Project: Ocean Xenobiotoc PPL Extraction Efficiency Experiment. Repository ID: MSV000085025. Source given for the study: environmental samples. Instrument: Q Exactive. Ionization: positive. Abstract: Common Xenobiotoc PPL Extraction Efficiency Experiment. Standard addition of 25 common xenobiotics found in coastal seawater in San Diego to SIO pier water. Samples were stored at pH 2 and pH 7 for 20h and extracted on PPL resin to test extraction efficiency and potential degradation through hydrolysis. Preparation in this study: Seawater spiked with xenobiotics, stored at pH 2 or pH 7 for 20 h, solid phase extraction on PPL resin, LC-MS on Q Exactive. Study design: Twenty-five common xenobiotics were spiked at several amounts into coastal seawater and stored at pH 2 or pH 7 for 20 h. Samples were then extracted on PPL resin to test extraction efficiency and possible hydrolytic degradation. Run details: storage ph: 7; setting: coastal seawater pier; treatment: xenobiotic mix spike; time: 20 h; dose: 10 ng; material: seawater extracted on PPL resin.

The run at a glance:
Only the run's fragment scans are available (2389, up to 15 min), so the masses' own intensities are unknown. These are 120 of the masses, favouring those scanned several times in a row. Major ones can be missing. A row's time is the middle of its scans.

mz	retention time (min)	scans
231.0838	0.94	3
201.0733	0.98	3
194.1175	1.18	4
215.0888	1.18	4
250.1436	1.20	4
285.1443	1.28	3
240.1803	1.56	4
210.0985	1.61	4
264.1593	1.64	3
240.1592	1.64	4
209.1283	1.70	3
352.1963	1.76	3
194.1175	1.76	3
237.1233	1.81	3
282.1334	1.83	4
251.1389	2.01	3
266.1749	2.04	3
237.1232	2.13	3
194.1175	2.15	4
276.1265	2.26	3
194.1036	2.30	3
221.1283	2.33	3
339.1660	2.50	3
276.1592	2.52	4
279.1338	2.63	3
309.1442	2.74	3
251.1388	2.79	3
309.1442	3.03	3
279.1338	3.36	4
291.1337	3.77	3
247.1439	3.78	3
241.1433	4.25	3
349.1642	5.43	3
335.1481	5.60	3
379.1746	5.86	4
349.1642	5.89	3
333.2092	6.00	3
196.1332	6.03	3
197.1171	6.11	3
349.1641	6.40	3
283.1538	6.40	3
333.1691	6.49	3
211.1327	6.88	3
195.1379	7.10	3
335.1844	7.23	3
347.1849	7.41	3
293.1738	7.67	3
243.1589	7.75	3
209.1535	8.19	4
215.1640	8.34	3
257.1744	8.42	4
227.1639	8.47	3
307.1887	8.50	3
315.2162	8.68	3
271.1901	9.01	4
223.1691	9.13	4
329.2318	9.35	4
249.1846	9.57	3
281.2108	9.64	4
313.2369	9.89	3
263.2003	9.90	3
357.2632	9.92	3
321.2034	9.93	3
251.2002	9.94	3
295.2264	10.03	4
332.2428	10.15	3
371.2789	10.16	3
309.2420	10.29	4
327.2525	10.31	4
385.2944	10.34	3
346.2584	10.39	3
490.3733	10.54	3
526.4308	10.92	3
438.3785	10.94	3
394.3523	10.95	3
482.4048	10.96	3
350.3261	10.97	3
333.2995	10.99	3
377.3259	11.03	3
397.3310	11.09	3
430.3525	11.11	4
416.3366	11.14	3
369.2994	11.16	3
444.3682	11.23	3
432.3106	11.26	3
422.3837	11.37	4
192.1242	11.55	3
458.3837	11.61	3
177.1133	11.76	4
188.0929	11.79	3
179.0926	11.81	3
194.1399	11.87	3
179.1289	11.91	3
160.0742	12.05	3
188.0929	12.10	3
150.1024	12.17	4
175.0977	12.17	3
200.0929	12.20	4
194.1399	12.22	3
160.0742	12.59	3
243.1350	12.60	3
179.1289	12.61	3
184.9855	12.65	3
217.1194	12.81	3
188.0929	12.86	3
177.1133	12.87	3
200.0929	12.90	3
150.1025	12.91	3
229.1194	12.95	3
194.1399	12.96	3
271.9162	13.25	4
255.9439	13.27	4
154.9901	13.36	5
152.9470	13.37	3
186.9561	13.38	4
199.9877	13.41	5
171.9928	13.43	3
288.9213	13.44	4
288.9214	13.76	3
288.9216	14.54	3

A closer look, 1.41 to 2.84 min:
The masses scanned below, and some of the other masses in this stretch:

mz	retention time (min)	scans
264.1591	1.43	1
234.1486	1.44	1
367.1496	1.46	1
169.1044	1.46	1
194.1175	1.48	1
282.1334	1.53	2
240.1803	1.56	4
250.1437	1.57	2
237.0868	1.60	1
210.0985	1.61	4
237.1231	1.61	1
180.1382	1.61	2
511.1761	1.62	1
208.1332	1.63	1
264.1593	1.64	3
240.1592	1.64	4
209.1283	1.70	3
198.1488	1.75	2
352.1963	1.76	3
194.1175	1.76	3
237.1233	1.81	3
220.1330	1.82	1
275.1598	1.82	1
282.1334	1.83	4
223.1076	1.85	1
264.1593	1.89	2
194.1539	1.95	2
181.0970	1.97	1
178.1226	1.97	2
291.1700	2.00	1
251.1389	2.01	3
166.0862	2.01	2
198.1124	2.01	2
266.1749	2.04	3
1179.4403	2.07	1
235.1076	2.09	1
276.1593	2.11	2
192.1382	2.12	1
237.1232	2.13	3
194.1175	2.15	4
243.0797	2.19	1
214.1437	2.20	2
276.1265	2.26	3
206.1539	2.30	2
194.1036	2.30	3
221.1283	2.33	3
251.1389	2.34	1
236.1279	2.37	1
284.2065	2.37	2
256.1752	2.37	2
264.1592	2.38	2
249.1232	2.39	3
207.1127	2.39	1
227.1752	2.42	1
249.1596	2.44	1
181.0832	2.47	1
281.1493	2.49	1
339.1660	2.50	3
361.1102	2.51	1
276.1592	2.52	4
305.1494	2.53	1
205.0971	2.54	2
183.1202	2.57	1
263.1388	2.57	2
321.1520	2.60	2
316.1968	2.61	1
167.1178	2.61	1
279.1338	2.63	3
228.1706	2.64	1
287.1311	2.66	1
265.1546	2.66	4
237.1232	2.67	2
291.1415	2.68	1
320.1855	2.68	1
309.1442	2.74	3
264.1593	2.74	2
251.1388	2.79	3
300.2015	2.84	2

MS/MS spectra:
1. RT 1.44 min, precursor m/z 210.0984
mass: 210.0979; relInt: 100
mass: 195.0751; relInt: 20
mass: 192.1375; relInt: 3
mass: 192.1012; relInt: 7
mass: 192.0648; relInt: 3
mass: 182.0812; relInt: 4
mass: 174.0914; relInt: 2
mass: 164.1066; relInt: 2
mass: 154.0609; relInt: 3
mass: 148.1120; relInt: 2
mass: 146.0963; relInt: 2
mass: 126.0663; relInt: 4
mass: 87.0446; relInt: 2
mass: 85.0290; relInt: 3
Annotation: Ion C8H12N5O2+, likely [M+H]+ of C8H11N5O2; structure open.
Candidates for C8H11N5O2 [M+H]+, with the chance of each: 8-Aminocaffeine, Cn1c(=O)c2c(nc(N)n2C)n(C)c1=O 0.07; 8-hydroxy-6-imino-1,3,9-trimethylpurin-2-one, Cn1c(=N)c2nc(O)n(C)c2n(C)c1=O 0.05; 2-amino-6-methoxy-7,9-dimethylpurin-8-one, COc1nc(N)nc2c1n(C)c(=O)n2C 0.04; other 0.84
Peak formulas, by exact mass: 210.0979: C8H12N5O2+ precursor; 195.0751: C7H9N5O2+•; 192.0648: C8H8N4O2+•; 154.0609: C6H8N3O2+ (loss of C2H4N2); 126.0663: C5H8N3O+ (loss of C3H4N2O); 87.0446: C4H7O2+; 85.0290: C4H5O2+

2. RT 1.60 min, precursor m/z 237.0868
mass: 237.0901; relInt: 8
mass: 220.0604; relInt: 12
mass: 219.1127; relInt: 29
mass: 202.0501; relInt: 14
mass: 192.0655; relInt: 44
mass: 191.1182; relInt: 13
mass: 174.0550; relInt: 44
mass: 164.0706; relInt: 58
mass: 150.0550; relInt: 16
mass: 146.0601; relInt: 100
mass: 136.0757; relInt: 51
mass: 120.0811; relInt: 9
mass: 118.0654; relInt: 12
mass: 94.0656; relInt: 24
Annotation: [M+H]+ of C11H12N2O4. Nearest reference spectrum Formylkynurenine, N(C=O)c1ccccc1C(=O)CC(N)C(=O)O; the fit is partial, so an isomer is as likely.
Peak formulas, by exact mass: 237.0901: C11H13N2O4+ precursor; 220.0604: C11H10NO4+ (loss of NH3); 202.0501: C11H8NO3+ (loss of H2O + NH3); 192.0655: C10H10NO3+ (loss of CH3NO); 174.0550: C10H8NO2+ (loss of CH5NO2); 164.0706: C9H10NO2+ (loss of C2H3NO2); 150.0550: C8H8NO2+ (loss of C3H5NO2); 146.0601: C9H8NO+ (loss of C2H5NO3); 136.0757: C8H10NO+; 118.0654: C8H8N+; 94.0656: C6H8N+

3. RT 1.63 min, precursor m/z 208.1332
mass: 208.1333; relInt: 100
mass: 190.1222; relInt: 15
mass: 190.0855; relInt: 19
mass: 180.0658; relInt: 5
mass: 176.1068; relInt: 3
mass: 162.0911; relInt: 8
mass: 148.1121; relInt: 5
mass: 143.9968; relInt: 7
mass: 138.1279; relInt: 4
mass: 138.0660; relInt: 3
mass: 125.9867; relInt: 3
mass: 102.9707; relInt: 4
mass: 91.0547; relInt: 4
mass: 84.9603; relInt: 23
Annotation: Best ion formula, uncertain: C12H18NO2+. This spectrum alone may not be enough to confirm it.

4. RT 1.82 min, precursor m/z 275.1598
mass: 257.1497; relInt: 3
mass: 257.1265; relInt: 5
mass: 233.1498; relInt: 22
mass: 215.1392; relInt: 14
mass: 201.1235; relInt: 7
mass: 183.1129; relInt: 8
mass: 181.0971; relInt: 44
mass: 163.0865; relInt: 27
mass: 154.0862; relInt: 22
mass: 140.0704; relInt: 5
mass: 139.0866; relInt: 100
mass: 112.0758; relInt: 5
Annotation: Composition C12H23N2O5+; not identified further.
Peak formulas, by exact mass: 233.1498: C10H21N2O4+ (loss of C2H2O); 215.1392: C10H19N2O3+ (loss of C2H4O2); 201.1235: C9H17N2O3+ (loss of C3H6O2); 183.1129: C9H15N2O2+ (loss of C3H8O3); 181.0971: C9H13N2O2+; 163.0865: C9H11N2O+; 154.0862: C8H12NO2+; 140.0704: C7H10NO2+; 139.0866: C7H11N2O+; 112.0758: C6H10NO+

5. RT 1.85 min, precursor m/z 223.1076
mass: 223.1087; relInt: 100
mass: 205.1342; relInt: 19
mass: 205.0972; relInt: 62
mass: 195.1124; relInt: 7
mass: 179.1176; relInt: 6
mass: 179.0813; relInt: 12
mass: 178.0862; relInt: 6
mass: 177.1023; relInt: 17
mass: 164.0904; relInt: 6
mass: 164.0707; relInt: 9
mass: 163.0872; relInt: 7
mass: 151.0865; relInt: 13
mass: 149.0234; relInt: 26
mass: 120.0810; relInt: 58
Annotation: Composition C11H15N2O3+; not identified further.
Peak formulas, by exact mass: 223.1087: C11H15N2O3+ precursor; 205.0972: C11H13N2O2+ (loss of H2O); 195.1124: C10H15N2O2+ (loss of CO); 179.1176: C10H15N2O+ (loss of CO2); 179.0813: C9H11N2O2+ (loss of C2H4O); 178.0862: C10H12NO2+ (loss of CH3NO); 177.1023: C10H13N2O+ (loss of CH2O2); 164.0707: C9H10NO2+ (loss of C2H5NO); 163.0872: C9H11N2O+ (loss of C2H4O2); 151.0865: C8H11N2O+ (loss of C3H4O2); 149.0234: C8H5O3+ (loss of C3H10N2); 120.0810: C8H10N+

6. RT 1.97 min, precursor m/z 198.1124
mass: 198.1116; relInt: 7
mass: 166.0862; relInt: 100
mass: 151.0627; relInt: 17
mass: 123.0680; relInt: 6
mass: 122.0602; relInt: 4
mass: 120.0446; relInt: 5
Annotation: Composition C10H16NO3+; not identified further.
Peak formulas, by exact mass: 198.1116: C10H16NO3+ precursor; 166.0862: C9H12NO2+ (loss of CH4O); 151.0627: C8H9NO2+•; 122.0602: C7H8NO+ (loss of C3H8O2); 120.0446: C7H6NO+

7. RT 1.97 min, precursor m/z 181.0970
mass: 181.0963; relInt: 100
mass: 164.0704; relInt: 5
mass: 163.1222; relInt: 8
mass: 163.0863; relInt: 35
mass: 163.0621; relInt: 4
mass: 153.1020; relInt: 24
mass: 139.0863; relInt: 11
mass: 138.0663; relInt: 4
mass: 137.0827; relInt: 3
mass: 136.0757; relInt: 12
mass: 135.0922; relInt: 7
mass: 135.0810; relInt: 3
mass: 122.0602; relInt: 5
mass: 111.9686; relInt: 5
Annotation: Composition C9H13N2O2+; not identified further.
Peak formulas, by exact mass: 181.0963: C9H13N2O2+ precursor; 164.0704: C9H10NO2+ (loss of NH3); 163.0863: C9H11N2O+ (loss of H2O); 153.1020: C8H13N2O+ (loss of CO); 139.0863: C7H11N2O+ (loss of C2H2O); 136.0757: C8H10NO+ (loss of CH3NO); 135.0922: C8H11N2+ (loss of CH2O2); 122.0602: C7H8NO+ (loss of C2H5NO)

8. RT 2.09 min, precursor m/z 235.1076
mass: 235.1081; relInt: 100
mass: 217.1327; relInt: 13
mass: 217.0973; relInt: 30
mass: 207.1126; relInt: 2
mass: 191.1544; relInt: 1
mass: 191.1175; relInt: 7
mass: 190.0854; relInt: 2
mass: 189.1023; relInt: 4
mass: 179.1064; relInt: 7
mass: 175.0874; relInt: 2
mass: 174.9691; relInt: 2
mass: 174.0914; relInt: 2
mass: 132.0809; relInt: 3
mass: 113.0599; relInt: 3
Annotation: Composition C12H15N2O3+; not identified further.
Peak formulas, by exact mass: 235.1081: C12H15N2O3+ precursor; 217.0973: C12H13N2O2+ (loss of H2O); 207.1126: C11H15N2O2+ (loss of CO); 191.1175: C11H15N2O+ (loss of CO2); 189.1023: C11H13N2O+ (loss of CH2O2); 179.1064: C11H15O2+ (loss of CN2O); 175.0874: C10H11N2O+ (loss of C2H4O2); 174.0914: C11H12NO+ (loss of CH3NO2); 132.0809: C9H10N+; 113.0599: C6H9O2+

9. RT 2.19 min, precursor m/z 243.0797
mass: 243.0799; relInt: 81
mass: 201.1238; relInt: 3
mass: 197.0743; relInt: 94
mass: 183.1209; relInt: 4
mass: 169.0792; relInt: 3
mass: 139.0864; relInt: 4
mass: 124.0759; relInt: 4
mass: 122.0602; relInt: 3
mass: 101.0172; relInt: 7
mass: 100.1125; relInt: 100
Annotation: Ion C10H15N2O3S+, likely [M+H]+ of C10H14N2O3S; structure open.

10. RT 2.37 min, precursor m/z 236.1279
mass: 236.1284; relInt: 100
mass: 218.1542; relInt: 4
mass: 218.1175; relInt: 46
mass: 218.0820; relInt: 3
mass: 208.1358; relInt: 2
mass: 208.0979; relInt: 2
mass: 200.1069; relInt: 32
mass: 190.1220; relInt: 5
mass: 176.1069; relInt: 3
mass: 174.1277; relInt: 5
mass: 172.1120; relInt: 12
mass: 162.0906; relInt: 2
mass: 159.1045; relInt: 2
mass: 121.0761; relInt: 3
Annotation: Ion C13H18NO3+, likely [M+H]+ of C13H17NO3; structure open.
Candidates for C13H17NO3 [M+H]+, with the chance of each: Virosine B, O=C1C=C2CC3C(O)CC2(O1)C1CCCCN31 0.08; O=C1C=C2CC(O)C3CC2(O1)C1CCCCN31 0.04; other 0.88
Peak formulas, by exact mass: 236.1284: C13H18NO3+ precursor; 218.1175: C13H16NO2+ (loss of H2O); 200.1069: C13H14NO+ (loss of 2 H2O); 176.1069: C11H14NO+ (loss of C2H4O2); 174.1277: C12H16N+ (loss of CH2O3); 172.1120: C12H14N+ (loss of CH2O2 + H2O)

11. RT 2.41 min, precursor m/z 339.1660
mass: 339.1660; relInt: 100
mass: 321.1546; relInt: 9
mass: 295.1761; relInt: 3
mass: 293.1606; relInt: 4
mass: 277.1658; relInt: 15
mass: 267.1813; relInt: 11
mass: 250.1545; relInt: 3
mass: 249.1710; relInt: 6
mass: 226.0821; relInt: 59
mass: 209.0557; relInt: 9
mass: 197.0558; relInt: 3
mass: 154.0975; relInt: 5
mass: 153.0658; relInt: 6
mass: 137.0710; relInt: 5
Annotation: Best ion formula, uncertain: C15H23N4O5+.
Peak formulas, by exact mass: 339.1660: C15H23N4O5+ precursor; 295.1761: C14H23N4O3+ (loss of CO2); 293.1606: C14H21N4O3+ (loss of CH2O2); 277.1658: C14H21N4O2+ (loss of CH2O3); 267.1813: C13H23N4O2+ (loss of C2O3); 250.1545: C13H20N3O2+ (loss of C2H3NO3); 249.1710: C13H21N4O+ (loss of C2H2O4); 226.0821: C9H12N3O4+; 209.0557: C9H9N2O4+; 197.0558: C8H9N2O4+; 154.0975: C7H12N3O+; 153.0658: C7H9N2O2+; 137.0710: C7H9N2O+

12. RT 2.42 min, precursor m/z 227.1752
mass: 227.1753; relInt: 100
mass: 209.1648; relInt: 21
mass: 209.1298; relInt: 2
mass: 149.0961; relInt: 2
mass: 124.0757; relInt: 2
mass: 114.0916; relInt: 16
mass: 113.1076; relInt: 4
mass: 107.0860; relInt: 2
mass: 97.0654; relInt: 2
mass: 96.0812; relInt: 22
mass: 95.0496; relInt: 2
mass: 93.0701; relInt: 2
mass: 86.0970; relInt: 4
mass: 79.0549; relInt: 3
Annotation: Composition C12H23N2O2+; not identified further.
Peak formulas, by exact mass: 227.1753: C12H23N2O2+ precursor; 209.1648: C12H21N2O+ (loss of H2O); 149.0961: C10H13O+; 124.0757: C7H10NO+; 114.0916: C6H12NO+; 113.1076: C6H13N2+; 107.0860: C8H11+; 97.0654: C6H9O+; 96.0812: C6H10N+; 95.0496: C6H7O+; 93.0701: C7H9+; 86.0970: C5H12N+; 79.0549: C6H7+

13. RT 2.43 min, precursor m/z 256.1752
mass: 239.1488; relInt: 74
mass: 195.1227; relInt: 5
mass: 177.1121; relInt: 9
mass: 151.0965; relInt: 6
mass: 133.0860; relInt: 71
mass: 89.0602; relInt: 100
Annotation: C10H22O6, seen as [M+NH4]+; assigned to pentaethylene glycol, OCCOCCOCCOCCOCCO.
Candidates for C10H22O6 [M+NH4]+, with the chance of each: pentaethylene glycol, OCCOCCOCCOCCOCCO 0.91; other 0.09
Peak formulas, by exact mass: 239.1488: C10H23O6+ (loss of NH3); 195.1227: C8H19O5+ (piece *OCCOCCOCCOCCO); 177.1121: C8H17O4+ (piece *CCOCCOCCOCCO); 151.0965: C6H15O4+ (piece *OCCOCCOCCO); 89.0602: C4H9O2+ (piece *CCOCCO)

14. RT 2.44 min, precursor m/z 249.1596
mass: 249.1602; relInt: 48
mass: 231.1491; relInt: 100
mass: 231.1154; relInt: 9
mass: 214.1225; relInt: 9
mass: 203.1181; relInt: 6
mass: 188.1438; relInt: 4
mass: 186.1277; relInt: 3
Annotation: Ion C14H21N2O2+, likely [M+H]+ of C14H20N2O2; structure open.
Peak formulas, by exact mass: 249.1602: C14H21N2O2+ precursor; 231.1491: C14H19N2O+ (loss of H2O); 214.1225: C14H16NO+ (loss of H2O + NH3); 203.1181: C12H15N2O+ (loss of C2H6O)

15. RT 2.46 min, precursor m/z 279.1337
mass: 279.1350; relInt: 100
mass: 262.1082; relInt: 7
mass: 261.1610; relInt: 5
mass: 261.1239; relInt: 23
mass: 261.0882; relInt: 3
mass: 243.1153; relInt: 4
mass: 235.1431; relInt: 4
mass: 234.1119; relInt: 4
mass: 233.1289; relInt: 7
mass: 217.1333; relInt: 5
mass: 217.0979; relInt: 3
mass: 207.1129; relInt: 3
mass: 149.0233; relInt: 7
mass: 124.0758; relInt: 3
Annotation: Composition C14H19N2O4+; not identified further.
Peak formulas, by exact mass: 279.1350: C14H19N2O4+ precursor; 262.1082: C14H16NO4+ (loss of NH3); 261.1239: C14H17N2O3+ (loss of H2O); 233.1289: C13H17N2O2+ (loss of CH2O2); 217.1333: C13H17N2O+ (loss of CH2O3); 217.0979: C12H13N2O2+ (loss of C2H6O2); 207.1129: C11H15N2O2+ (loss of C3H4O2); 149.0233: C8H5O3+; 124.0758: C7H10NO+

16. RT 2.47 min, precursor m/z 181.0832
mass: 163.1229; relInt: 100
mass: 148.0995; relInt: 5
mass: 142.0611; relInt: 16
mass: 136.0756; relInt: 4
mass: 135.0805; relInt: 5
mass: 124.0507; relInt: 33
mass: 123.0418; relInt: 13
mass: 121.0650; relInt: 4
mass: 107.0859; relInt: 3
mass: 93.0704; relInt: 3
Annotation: Best ion formula, uncertain: C8H14NaO3+. This scan alone may not settle the call.

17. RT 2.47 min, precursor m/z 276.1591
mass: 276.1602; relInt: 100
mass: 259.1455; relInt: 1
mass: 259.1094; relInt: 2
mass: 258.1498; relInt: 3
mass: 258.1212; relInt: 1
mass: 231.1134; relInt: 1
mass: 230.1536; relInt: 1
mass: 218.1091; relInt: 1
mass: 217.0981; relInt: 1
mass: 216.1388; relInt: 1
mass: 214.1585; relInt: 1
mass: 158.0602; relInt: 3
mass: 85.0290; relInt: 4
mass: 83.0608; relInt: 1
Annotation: Composition C16H22NO3+; not identified further. This scan alone may not settle the call.
Candidates for C16H21NO3 [M+H]+, with the chance of each: Annotine, CC12CC34C5CCCN3CC=CC4(O)C1CC5OC2=O 0.16; other 0.84
Peak formulas, by exact mass: 276.1602: C16H22NO3+ precursor; 258.1498: C16H20NO2+ (loss of H2O); 230.1536: C15H20NO+ (loss of CH2O2); 216.1388: C14H18NO+ (loss of C2H4O2); 158.0602: C10H8NO+; 85.0290: C4H5O2+

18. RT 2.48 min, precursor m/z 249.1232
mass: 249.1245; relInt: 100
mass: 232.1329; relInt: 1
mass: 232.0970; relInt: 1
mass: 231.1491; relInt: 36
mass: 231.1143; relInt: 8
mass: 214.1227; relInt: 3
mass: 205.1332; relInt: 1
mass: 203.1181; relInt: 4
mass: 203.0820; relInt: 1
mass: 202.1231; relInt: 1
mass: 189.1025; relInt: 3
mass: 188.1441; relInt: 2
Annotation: Composition C13H17N2O3+; not identified further.

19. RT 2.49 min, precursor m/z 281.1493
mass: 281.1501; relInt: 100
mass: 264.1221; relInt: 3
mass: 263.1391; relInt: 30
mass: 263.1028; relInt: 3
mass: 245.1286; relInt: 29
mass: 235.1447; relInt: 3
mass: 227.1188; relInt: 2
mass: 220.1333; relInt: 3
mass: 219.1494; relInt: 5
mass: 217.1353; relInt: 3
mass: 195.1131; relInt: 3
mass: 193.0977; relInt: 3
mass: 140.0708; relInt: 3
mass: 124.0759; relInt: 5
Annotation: Composition C14H21N2O4+; not identified further.
Peak formulas, by exact mass: 281.1501: C14H21N2O4+ precursor; 263.1391: C14H19N2O3+ (loss of H2O); 245.1286: C14H17N2O2+ (loss of 2 H2O); 235.1447: C13H19N2O2+ (loss of CH2O2); 227.1188: C14H15N2O+ (loss of 3 H2O); 220.1333: C13H18NO2+ (loss of CH3NO2); 219.1494: C13H19N2O+ (loss of CH2O3); 195.1131: C10H15N2O2+ (loss of C4H6O2); 193.0977: C10H13N2O2+ (loss of C4H8O2); 140.0708: C7H10NO2+; 124.0759: C7H10NO+

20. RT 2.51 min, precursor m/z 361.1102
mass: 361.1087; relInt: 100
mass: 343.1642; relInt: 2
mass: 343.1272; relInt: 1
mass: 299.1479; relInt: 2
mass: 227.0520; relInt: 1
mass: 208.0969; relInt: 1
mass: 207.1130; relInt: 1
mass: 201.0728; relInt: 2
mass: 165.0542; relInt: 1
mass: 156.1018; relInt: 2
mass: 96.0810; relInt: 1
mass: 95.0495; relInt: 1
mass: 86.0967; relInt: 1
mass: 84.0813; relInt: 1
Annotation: Small ions: 156.1018 C8H14NO2+, 96.0810 C6H10N+, 95.0495 C6H7O+, 86.0967 C5H12N+, 84.0813 C5H10N+. No confident formula. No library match.

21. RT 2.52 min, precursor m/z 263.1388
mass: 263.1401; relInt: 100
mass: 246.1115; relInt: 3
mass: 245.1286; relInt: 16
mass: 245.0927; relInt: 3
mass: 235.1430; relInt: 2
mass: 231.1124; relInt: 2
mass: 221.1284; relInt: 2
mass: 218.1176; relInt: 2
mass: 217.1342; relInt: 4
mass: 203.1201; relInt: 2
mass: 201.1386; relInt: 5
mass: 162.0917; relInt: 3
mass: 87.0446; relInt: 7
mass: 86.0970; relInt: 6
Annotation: Composition C14H19N2O3+; not identified further.
Peak formulas, by exact mass: 263.1401: C14H19N2O3+ precursor; 245.1286: C14H17N2O2+ (loss of H2O); 231.1124: C13H15N2O2+ (loss of CH4O); 221.1284: C12H17N2O2+ (loss of C2H2O); 218.1176: C13H16NO2+ (loss of CH3NO); 217.1342: C13H17N2O+ (loss of CH2O2); 201.1386: C13H17N2+ (loss of CH2O3); 162.0917: C10H12NO+; 87.0446: C4H7O2+; 86.0970: C5H12N+

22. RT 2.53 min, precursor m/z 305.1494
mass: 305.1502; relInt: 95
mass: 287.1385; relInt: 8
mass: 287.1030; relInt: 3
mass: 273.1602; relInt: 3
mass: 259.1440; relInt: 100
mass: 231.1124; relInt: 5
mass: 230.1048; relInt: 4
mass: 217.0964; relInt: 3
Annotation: Composition C16H21N2O4+; not identified further.
Candidates for C16H20N2O4 [M+H]+, with the chance of each: O=C1CC2OCC=C3CN4CCC5(C(=O)O)C(N1)C2C3CC45 0.06; CCC1=C(C=C2NC(=O)C(CCC(=O)O)=C2C)NC(=O)C1C 0.05; CCC1C(=O)NC(C=C2NC(=O)C(CCC(=O)O)=C2C)=C1C 0.04; other 0.85
Peak formulas, by exact mass: 305.1502: C16H21N2O4+ precursor; 259.1440: C15H19N2O2+ (loss of CH2O2); 231.1124: C13H15N2O2+ (loss of C3H6O2)

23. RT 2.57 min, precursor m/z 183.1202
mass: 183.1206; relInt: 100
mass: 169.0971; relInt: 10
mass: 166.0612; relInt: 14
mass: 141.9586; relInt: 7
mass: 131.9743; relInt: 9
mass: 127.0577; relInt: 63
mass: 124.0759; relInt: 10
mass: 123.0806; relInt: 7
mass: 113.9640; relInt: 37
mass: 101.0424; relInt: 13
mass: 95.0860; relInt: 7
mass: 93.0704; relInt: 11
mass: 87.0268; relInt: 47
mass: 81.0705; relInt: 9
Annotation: Best ion formula, uncertain: C11H19S+.
Peak formulas, by exact mass: 183.1206: C11H19S+ precursor; 127.0577: C7H11S+ (loss of C4H8); 101.0424: C5H9S+ (loss of C6H10); 95.0860: C7H11+ (loss of C4H8S); 93.0704: C7H9+ (loss of C4H10S); 87.0268: C4H7S+ (loss of C7H12); 81.0705: C6H9+

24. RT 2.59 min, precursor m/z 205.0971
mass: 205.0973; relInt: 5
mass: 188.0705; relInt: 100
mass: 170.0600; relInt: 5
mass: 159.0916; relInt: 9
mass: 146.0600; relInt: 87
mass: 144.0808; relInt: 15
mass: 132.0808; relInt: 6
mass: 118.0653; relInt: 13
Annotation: Level 2: Tryptophan | C11H12N2O2 | [M+H]+ | NC(Cc1c[nH]c2ccccc12)C(=O)O Alternative with the same formula: O=C(O)CNCc1c[nH]c2ccccc12.
Peak formulas, by exact mass: 205.0973: C11H13N2O2+ precursor; 188.0705: C11H10NO2+ (loss of NH3); 170.0600: C11H8NO+ (loss of H2O + NH3); 159.0916: C10H11N2+ (loss of CH2O2); 146.0600: C9H8NO+ (loss of C2H5NO); 144.0808: C10H10N+ (loss of CH3NO2); 132.0808: C9H10N+ (loss of C2H3NO2); 118.0653: C8H8N+ (loss of C3H5NO2)

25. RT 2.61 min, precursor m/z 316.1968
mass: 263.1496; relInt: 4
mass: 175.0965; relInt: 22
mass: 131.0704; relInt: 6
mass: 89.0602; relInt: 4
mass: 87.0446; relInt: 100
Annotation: Best ion formula, uncertain: C12H30NO8+.
Peak formulas, by exact mass: 131.0704: C6H11O3+; 87.0446: C4H7O2+

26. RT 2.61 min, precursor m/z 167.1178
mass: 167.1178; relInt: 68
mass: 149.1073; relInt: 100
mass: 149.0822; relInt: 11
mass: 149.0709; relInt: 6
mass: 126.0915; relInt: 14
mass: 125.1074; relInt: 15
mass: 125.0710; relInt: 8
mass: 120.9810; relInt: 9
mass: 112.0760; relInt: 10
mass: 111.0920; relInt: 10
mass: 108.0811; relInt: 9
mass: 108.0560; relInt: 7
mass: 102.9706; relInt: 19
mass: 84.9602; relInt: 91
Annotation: Ion C9H15N2O+, likely [M+H]+ of C9H14N2O; structure open.
Peak formulas, by exact mass: 167.1178: C9H15N2O+ precursor; 149.1073: C9H13N2+ (loss of H2O); 126.0915: C7H12NO+ (loss of C2H3N); 125.1074: C7H13N2+ (loss of C2H2O); 125.0710: C6H9N2O+ (loss of C3H6); 112.0760: C6H10NO+ (loss of C3H5N); 111.0920: C6H11N2+ (loss of C3H4O); 108.0811: C7H10N+ (loss of C2H5NO)

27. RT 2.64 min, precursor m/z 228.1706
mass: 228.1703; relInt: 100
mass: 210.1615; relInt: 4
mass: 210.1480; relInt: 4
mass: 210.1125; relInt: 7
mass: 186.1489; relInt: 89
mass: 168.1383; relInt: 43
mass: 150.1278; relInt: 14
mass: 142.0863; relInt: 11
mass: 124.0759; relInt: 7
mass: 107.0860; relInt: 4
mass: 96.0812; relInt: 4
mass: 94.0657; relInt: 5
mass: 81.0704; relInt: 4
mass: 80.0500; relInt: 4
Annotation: Best ion formula, uncertain: C11H22N3O2+.
Peak formulas, by exact mass: 228.1703: C11H22N3O2+ precursor; 210.1615: C11H20N3O+ (loss of H2O); 186.1489: C10H20NO2+ (loss of CH2N2); 168.1383: C10H18NO+ (loss of CH4N2O); 150.1278: C10H16N+ (loss of CH6N2O2); 142.0863: C7H12NO2+ (loss of C4H10N2); 124.0759: C7H10NO+; 107.0860: C8H11+; 96.0812: C6H10N+; 94.0657: C6H8N+; 81.0704: C6H9+; 80.0500: C5H6N+

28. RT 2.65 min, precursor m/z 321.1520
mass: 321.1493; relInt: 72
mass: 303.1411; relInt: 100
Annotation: Best ion formula, uncertain: C17H22NO5+. The selected precursor is its M+1 isotope peak.

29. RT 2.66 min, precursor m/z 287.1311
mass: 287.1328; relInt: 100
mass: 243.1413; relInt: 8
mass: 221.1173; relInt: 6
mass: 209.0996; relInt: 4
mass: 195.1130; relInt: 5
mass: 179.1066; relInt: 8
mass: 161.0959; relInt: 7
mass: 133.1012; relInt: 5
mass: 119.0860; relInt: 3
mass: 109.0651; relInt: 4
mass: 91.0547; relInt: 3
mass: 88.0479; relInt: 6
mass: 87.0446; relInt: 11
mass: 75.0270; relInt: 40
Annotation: Best ion formula, uncertain: C14H23O4S+.
Peak formulas, by exact mass: 287.1328: C14H23O4S+ precursor; 243.1413: C13H23O2S+ (loss of CO2); 221.1173: C13H17O3+; 209.0996: C12H17OS+ (loss of C2H6O3); 179.1066: C11H15O2+; 161.0959: C11H13O+; 119.0860: C9H11+; 109.0651: C7H9O+; 91.0547: C7H7+; 87.0446: C4H7O2+; 75.0270: C3H7S+

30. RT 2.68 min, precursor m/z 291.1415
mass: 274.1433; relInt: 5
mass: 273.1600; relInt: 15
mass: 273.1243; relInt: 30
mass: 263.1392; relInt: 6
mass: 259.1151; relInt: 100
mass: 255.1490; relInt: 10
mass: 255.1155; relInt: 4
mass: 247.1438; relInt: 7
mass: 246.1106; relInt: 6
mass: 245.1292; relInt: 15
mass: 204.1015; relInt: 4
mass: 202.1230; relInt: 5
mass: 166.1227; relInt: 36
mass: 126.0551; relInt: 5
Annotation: Probably not a sample metabolite as such: calcium adduct ion, CaC11H27N2O2S+.

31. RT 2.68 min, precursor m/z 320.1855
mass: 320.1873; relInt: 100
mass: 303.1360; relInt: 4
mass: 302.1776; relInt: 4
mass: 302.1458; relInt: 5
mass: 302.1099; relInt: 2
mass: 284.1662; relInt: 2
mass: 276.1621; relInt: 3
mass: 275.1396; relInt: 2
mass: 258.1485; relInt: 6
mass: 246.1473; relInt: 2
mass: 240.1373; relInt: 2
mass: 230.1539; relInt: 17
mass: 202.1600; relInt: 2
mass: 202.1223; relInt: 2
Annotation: Composition C18H26NO4+; not identified further.
Peak formulas, by exact mass: 320.1873: C18H26NO4+ precursor; 258.1485: C16H20NO2+ (loss of C2H6O2); 230.1539: C15H20NO+ (loss of C3H6O3); 202.1600: C14H20N+; 202.1223: C13H16NO+

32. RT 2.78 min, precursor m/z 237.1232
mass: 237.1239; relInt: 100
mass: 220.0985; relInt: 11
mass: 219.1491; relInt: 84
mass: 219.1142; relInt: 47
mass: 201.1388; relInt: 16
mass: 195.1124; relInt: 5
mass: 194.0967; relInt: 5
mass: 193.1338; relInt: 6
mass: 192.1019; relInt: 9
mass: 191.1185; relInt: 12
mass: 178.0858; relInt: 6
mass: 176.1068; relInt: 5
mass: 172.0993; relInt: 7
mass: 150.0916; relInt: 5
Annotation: Composition C12H17N2O3+; not identified further.

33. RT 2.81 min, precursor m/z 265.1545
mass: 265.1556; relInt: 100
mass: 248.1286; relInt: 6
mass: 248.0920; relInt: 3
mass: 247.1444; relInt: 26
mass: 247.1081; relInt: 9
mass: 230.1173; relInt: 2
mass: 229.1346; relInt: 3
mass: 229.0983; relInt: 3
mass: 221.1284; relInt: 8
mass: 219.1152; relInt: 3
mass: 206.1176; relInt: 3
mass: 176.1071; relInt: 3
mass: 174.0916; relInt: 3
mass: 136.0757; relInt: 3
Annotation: Composition C14H21N2O3+; not identified further.
Peak formulas, by exact mass: 265.1556: C14H21N2O3+ precursor; 248.1286: C14H18NO3+ (loss of NH3); 247.1444: C14H19N2O2+ (loss of H2O); 230.1173: C14H16NO2+ (loss of H2O + NH3); 229.1346: C14H17N2O+ (loss of 2 H2O); 221.1284: C12H17N2O2+ (loss of C2H4O); 206.1176: C12H16NO2+ (loss of C2H5NO); 176.1071: C11H14NO+ (loss of C3H7NO2); 174.0916: C11H12NO+ (loss of C3H9NO2); 136.0757: C8H10NO+

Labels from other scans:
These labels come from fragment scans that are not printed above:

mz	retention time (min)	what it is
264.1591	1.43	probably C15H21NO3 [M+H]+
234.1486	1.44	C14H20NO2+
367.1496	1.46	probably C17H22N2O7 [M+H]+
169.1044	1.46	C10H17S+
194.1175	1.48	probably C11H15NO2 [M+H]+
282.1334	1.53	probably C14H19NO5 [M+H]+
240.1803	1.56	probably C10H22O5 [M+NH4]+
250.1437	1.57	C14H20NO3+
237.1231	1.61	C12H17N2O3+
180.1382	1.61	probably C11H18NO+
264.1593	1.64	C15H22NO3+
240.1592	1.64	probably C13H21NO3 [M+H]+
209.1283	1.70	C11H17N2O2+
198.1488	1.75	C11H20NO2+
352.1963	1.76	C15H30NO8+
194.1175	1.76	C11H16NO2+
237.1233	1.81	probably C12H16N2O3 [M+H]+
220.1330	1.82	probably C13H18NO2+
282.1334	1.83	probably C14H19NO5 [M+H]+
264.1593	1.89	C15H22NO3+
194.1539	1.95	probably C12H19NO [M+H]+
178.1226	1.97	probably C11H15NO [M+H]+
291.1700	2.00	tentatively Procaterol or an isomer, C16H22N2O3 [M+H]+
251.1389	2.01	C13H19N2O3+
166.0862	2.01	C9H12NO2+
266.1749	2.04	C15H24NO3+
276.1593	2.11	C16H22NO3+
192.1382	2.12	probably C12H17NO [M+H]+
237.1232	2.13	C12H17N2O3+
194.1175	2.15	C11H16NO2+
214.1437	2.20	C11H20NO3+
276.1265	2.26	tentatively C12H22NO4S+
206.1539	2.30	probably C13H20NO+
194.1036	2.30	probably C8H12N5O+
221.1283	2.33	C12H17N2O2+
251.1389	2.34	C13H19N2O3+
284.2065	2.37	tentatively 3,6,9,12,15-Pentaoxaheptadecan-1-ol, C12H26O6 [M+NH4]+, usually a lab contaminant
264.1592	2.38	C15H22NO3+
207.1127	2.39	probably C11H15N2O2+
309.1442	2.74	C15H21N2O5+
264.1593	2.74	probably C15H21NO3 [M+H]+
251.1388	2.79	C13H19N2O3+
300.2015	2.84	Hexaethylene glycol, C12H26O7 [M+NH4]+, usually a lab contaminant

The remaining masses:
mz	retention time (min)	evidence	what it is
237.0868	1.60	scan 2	tentatively Formylkynurenine or an isomer, C11H12N2O4 [M+H]+
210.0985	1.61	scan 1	probably C8H11N5O2 [M+H]+
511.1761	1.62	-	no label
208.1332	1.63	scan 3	tentatively C12H18NO2+
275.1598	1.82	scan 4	C12H23N2O5+
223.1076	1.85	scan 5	C11H15N2O3+
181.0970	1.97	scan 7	C9H13N2O2+
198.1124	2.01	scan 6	C10H16NO3+
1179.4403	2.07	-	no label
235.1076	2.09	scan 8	C12H15N2O3+
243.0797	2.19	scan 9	probably C10H14N2O3S [M+H]+
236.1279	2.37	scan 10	probably C13H17NO3 [M+H]+
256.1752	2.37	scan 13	pentaethylene glycol, C10H22O6 [M+NH4]+, usually a lab contaminant
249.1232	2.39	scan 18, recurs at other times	probably C13H17N2O3+ (perhaps background, or a peak's tail)
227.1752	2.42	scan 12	C12H23N2O2+
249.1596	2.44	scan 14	probably C14H20N2O2 [M+H]+
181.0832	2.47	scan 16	tentatively C8H14NaO3+
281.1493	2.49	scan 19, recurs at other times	C14H21N2O4+ (perhaps background, or a peak's tail)
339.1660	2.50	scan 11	tentatively C15H23N4O5+
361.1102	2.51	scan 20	no label
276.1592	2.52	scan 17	probably C16H22NO3+
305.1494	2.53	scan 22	C16H21N2O4+
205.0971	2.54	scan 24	putatively Tryptophan or an isomer, C11H12N2O2 [M+H]+
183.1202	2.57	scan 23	tentatively C11H19S+
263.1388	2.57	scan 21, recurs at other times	C14H19N2O3+ (perhaps background, or a peak's tail)
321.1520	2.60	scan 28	perhaps an isotope peak of C17H22NO5+
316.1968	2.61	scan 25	tentatively C12H30NO8+, in a PEG-type series, so probably a contaminant
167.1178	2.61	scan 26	probably C9H14N2O [M+H]+
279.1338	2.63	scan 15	C14H19N2O4+
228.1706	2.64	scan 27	tentatively C11H22N3O2+
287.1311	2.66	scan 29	tentatively C14H23O4S+
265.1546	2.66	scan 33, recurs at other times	C14H21N2O3+ (perhaps background, or a peak's tail)
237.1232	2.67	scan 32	probably C12H17N2O3+
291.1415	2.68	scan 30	probably a calcium adduct ion
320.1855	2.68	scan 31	C18H26NO4+